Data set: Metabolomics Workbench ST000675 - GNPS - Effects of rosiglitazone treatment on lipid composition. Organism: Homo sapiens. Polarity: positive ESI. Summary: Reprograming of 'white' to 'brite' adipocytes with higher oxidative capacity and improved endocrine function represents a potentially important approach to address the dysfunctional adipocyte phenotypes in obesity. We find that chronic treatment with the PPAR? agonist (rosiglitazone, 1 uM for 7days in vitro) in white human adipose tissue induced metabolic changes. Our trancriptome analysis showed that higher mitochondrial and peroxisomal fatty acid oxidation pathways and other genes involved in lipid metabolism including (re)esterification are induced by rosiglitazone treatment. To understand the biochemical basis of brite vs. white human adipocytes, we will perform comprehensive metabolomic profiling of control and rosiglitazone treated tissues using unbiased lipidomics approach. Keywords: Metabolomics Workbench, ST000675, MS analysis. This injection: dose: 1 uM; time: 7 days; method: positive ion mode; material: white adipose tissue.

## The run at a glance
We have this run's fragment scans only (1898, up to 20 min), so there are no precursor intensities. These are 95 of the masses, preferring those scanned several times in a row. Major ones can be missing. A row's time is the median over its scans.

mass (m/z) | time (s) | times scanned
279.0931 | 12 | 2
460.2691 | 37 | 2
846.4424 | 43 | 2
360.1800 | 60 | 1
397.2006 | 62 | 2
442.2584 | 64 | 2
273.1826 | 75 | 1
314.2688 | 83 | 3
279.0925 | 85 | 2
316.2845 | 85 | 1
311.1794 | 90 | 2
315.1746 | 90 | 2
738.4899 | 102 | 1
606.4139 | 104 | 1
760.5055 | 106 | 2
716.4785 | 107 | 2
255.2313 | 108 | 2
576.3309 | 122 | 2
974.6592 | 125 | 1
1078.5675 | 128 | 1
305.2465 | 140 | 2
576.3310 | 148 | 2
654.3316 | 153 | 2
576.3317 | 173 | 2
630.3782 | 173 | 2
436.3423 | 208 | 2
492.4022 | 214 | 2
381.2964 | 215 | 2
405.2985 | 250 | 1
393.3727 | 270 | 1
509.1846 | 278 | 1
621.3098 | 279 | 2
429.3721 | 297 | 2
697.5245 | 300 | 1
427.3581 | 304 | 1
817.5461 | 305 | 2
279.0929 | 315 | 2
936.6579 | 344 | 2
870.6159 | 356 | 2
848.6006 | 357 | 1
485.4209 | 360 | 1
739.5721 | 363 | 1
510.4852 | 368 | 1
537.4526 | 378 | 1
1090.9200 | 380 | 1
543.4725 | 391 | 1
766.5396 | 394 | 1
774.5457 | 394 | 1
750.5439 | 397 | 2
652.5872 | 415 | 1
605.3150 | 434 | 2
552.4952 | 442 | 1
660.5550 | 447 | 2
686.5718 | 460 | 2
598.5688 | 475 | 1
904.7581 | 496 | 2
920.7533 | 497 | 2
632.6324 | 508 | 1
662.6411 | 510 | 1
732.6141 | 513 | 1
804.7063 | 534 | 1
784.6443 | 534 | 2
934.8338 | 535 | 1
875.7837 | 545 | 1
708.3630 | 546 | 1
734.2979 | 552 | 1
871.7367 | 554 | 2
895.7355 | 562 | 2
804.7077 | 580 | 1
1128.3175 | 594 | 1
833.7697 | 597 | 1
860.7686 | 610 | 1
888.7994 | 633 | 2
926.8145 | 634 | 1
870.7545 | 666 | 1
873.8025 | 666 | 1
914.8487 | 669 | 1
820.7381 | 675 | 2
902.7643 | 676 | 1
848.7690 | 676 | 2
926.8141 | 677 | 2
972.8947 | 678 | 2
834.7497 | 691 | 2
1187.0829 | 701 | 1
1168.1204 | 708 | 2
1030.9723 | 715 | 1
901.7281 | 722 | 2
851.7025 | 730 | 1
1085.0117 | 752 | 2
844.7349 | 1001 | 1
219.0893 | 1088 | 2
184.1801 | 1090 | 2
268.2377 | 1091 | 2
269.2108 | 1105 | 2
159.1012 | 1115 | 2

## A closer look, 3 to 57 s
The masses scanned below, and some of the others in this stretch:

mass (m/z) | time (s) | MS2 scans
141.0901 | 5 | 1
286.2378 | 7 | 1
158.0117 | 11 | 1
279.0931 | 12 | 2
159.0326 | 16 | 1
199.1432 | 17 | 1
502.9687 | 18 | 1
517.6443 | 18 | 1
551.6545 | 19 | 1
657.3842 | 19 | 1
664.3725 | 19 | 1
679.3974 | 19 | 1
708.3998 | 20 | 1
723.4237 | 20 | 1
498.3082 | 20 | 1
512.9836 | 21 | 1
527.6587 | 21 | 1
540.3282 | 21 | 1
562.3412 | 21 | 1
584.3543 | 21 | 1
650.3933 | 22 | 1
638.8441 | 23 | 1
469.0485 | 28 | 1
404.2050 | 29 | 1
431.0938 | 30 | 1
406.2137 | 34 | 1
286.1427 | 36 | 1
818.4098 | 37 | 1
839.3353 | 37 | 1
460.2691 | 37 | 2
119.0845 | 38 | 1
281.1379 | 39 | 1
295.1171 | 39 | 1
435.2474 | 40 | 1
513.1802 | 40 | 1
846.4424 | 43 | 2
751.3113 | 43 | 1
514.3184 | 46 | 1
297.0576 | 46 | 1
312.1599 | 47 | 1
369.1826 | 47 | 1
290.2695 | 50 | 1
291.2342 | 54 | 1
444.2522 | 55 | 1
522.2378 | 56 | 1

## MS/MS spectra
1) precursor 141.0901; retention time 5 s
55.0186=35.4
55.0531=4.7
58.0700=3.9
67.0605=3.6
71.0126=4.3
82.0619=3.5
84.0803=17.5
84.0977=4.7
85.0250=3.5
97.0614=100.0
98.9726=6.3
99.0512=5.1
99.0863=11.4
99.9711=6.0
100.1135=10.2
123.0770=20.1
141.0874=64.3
Low-mass fragments fit 84.0803 C5H10N+, 55.0186 C3H3O+. Commonly read as 84.0803 (lysine or pipecolate immonium), though other structures fit.

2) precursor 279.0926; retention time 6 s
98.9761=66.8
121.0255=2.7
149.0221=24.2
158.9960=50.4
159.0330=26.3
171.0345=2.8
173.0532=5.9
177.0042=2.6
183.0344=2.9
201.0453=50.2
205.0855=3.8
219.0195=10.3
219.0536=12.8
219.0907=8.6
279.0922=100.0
Ion formula C18H16OP+; adduct and structure open. Much of the strong signal is not assigned to this ion.

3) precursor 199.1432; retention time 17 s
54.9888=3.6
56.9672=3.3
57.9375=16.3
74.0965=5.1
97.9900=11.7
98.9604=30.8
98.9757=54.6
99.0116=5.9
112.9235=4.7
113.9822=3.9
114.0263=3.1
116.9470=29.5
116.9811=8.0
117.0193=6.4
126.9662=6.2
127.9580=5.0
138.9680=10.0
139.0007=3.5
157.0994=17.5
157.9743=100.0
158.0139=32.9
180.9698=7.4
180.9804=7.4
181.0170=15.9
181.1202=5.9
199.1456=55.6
Low-mass fragments fit 74.0965 C4H12N+.

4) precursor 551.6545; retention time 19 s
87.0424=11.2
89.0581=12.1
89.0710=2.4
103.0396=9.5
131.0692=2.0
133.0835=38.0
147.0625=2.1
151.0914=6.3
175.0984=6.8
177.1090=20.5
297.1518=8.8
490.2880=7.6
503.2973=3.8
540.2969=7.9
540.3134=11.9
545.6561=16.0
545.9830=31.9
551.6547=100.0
Low-mass fragments fit 103.0396 C4H7O3+, 89.0710 C3H9N2O+.

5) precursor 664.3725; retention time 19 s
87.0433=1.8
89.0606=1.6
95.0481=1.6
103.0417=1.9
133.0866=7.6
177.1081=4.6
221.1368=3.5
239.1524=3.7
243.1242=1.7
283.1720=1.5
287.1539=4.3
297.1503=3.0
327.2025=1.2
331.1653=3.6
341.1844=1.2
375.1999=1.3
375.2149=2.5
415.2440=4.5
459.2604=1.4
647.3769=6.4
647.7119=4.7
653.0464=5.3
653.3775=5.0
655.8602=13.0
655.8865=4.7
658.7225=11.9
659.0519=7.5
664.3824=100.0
Low-mass fragments fit 133.0866 C6H13O3+, 89.0606 C4H9O2+, 87.0433 C4H7O2+. Commonly read as 133.0866 (polyethylene glycol unit), though other structures fit.

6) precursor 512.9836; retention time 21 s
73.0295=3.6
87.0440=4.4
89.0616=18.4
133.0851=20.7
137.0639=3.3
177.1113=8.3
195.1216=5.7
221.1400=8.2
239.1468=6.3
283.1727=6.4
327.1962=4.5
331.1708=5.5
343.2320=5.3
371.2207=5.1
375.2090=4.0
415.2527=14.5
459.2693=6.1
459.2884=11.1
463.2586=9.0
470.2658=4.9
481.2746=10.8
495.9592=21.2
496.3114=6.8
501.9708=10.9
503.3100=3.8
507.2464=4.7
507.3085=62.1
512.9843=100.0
Mass differences fit NH3 to 495.9592. Low-mass fragments fit 87.0440 C4H7O2+, 73.0295 C3H5O2+.

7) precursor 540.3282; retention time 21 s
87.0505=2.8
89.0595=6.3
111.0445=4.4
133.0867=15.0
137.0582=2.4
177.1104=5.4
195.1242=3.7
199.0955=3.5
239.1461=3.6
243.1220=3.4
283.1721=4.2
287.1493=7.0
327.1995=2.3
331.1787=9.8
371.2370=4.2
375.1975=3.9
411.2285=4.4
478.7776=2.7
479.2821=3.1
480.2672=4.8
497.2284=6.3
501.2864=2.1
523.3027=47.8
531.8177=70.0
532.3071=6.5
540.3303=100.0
Mass differences fit NH3 to 523.3027. Low-mass fragments fit 133.0867 C6H13O3+, 111.0445 C6H7O2+, 89.0595 C4H9O2+. Commonly read as 133.0867 (polyethylene glycol unit), though other structures fit.

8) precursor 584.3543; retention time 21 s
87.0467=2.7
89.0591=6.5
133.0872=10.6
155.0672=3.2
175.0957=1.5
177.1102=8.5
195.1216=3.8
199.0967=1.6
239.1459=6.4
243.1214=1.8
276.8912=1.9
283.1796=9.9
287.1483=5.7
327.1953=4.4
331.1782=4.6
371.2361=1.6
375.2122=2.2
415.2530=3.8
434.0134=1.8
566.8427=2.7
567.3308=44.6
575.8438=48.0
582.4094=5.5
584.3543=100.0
Mass differences fit NH3 to 567.3308. Low-mass fragments fit 89.0591 C4H9O2+.

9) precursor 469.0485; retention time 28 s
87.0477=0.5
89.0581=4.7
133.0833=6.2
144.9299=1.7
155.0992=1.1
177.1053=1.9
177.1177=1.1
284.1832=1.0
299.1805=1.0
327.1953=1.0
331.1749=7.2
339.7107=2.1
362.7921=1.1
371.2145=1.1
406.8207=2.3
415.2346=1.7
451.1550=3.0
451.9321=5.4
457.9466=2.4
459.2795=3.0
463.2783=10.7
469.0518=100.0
Best ion formula, uncertain: C25H18KO5S+. Another ion of the same compound would help confirm this.

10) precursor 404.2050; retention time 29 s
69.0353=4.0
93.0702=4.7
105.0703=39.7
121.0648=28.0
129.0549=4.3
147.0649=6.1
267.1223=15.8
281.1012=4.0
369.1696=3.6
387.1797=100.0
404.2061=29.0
C22H30NO6+; most likely C22H26O6 as [M+NH4]+. No structure assigned.
Peak formulas, by exact mass:
m/z 93.0702 C7H9+
m/z 105.0703 C8H9+
m/z 121.0648 C8H9O+
m/z 129.0549 C6H9O3+
m/z 147.0649 C6H11O4+
m/z 267.1223 C14H19O5+
m/z 281.1012 C14H17O6+
m/z 387.1797 C22H27O6+ loss of NH3
m/z 404.2061 C22H30NO6+ (precursor)
Structure candidates for C22H26O6 [M+NH4]+, most likely first:
Cc1ccc(C2OC3COC(c4ccc(C)cc4)OC3C(C(O)CO)O2)cc1 47%
Cc1cccc(C2OC3COC(c4cccc(C)c4)OC3C(C(O)CO)O2)c1 6%
Cc1ccccc1C1OC2COC(c3ccccc3C)OC2C(C(O)CO)O1 5%
Cc1ccc(C2OCC(C3OC(c4ccc(C)cc4)OC3C(O)CO)O2)cc1 4%
something else 38%

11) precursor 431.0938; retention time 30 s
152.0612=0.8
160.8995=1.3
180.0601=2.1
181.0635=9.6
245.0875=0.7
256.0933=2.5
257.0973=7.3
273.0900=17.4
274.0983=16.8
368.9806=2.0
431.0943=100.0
Tentatively O=C1C=CC(=C(c2ccc(O)cc2)c2ccccc2S(=O)(=O)Oc2ccccc2)C=C1 (C25H18O5S, [M+H]+). Likely class: Benzene and substituted derivatives.
Peak formulas, by exact mass:
m/z 257.0973 C19H13O+
m/z 273.0900 C19H13O2+
m/z 274.0983 C19H14O2+•
m/z 431.0943 C25H19O5S+ (precursor)
Structure candidates for C25H18O5S [M+H]+, most likely first:
O=C1C=CC(=C(c2ccc(O)cc2)c2ccccc2S(=O)(=O)Oc2ccccc2)C=C1 68%
something else 32%

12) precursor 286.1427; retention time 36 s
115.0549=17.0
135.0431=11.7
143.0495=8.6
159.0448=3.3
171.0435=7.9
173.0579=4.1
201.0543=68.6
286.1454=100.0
Level 2: Piperine | C17H19NO3 | [M+H]+ | O=C(C=CC=Cc1ccc2c(c1)OCO2)N1CCCCC1 No standard was run, so an isomer is possible.
Peak formulas, by exact mass:
m/z 115.0549 C9H7+
m/z 143.0495 C10H7O+
m/z 159.0448 C10H7O2+
m/z 171.0435 C11H7O2+
m/z 201.0543 C12H9O3+ (*C(=O)C=CC=Cc1ccc2c(c1)OCO2)
m/z 286.1454 C17H20NO3+ (precursor)

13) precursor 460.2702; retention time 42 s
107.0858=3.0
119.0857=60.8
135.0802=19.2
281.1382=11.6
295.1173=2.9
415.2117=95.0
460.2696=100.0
Best ion formula, uncertain: C26H38NO6+.
Peak formulas, by exact mass:
m/z 119.0857 C9H11+
m/z 135.0802 C9H11O+
m/z 281.1382 C15H21O5+
m/z 415.2117 C24H31O6+ loss of C2H7N
m/z 460.2696 C26H38NO6+ (precursor)

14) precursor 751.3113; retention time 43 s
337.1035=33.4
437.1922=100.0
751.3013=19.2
Ranked ion formulas (unconfirmed): C44H47O11+, score 0.17.

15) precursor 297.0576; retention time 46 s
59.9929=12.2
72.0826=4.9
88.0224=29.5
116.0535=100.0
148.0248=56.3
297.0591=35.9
Best ion formula, uncertain: C9H17N2O5S2+.
Peak formulas, by exact mass:
m/z 88.0224 C3H6NS+
m/z 116.0535 C5H10NS+
m/z 297.0591 C9H17N2O5S2+ (precursor)

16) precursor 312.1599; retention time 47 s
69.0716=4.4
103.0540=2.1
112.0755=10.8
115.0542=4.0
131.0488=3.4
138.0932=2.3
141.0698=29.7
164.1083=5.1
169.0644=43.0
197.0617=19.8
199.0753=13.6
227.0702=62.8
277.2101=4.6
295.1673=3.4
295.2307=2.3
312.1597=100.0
Likely Piperettine, O=C(C=CC=CC=Cc1ccc2c(c1)OCO2)N1CCCCC1 (C19H21NO3, [M+H]+).
Peak formulas, by exact mass:
m/z 112.0755 C6H10NO+ (*C(=O)N1CCCCC1)
m/z 115.0542 C9H7+
m/z 131.0488 C9H7O+
m/z 141.0698 C11H9+
m/z 169.0644 C12H9O+
m/z 199.0753 C13H11O2+ (*C=CC=CC=Cc1ccc2c(c1)OCO2)
m/z 227.0702 C14H11O3+ (*C(=O)C=CC=CC=Cc1ccc2c(c1)OCO2)
m/z 312.1597 C19H22NO3+ (precursor)
Structure candidates for C19H21NO3 [M+H]+, most likely first:
Piperettine, O=C(C=CC=CC=Cc1ccc2c(c1)OCO2)N1CCCCC1 71%
something else 29%

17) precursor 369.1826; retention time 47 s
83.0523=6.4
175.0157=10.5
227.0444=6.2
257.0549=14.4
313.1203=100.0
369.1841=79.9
Best ion formula, uncertain: C21H25N2O4+.
Peak formulas, by exact mass:
m/z 227.0444 C12H7N2O3+
m/z 257.0549 C13H9N2O4+
m/z 313.1203 C17H17N2O4+ loss of C4H8
m/z 369.1841 C21H25N2O4+ (precursor)

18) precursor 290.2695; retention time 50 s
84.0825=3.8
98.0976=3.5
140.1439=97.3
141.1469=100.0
Best ion formula, uncertain: C16H36NO3+.

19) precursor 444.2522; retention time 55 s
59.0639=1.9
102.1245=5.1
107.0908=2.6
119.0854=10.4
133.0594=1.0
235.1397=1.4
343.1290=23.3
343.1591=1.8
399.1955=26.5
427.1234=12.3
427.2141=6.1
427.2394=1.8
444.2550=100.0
Mass differences fit C2H7N to 399.1955. Low-mass fragments fit 119.0854 C9H11+.

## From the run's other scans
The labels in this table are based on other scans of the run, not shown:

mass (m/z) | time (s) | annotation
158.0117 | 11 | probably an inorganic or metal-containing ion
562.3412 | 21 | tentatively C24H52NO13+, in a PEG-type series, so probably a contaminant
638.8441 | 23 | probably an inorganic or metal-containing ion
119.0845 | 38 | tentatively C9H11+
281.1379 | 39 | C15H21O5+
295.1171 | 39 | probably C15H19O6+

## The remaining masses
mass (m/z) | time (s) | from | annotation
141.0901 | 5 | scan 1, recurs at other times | unlabelled (perhaps background, or a peak's tail)
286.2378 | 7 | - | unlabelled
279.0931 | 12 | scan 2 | probably C18H16OP+ (the spectrum may be mixed)
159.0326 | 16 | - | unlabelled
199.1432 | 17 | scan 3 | unlabelled
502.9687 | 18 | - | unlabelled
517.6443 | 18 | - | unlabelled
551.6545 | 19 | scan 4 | unlabelled
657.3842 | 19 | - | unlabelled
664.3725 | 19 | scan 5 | unlabelled
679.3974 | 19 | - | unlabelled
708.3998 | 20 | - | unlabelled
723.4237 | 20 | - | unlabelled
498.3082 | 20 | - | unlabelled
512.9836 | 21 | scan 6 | unlabelled
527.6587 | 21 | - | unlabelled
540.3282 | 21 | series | likely an ethoxylated polymer, one of a series with steps of C2H4O
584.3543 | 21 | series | likely an ethoxylated polymer, one of a series with steps of C2H4O
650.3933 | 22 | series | likely an ethoxylated polymer, one of a series with steps of C2H4O
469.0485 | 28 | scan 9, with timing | probably [M+K]+ of the molecule that gives 431.0938 (C25H18O5S), usually a lab contaminant
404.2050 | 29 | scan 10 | probably C22H26O6 [M+NH4]+
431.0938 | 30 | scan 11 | tentatively O=C1C=CC(=C(c2ccc(O)cc2)c2ccccc2S(=O)(=O)Oc2ccccc2)C=C1, C25H18O5S [M+H]+, usually a lab contaminant
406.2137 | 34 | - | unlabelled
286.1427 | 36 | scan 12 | putatively Piperine, C17H19NO3 [M+H]+
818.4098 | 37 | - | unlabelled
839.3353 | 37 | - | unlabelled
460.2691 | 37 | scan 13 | tentatively C26H38NO6+
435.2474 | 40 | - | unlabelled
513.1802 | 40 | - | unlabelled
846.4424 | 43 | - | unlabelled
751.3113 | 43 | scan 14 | unlabelled
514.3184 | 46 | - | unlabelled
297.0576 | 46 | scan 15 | tentatively C9H17N2O5S2+
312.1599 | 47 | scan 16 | likely Piperettine, C19H21NO3 [M+H]+
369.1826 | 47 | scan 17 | tentatively C21H25N2O4+
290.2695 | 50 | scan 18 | tentatively C16H36NO3+
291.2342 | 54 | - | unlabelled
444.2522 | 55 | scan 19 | unlabelled
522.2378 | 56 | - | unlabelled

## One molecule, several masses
- At 30 s, 2 masses probably come from one molecule, tentatively O=C1C=CC(=C(c2ccc(O)cc2)c2ccccc2S(=O)(=O)Oc2ccccc2)C=C1 (C25H18O5S), usually a lab contaminant: 431.0938 [M+H]+ and 469.0485 [M+K]+.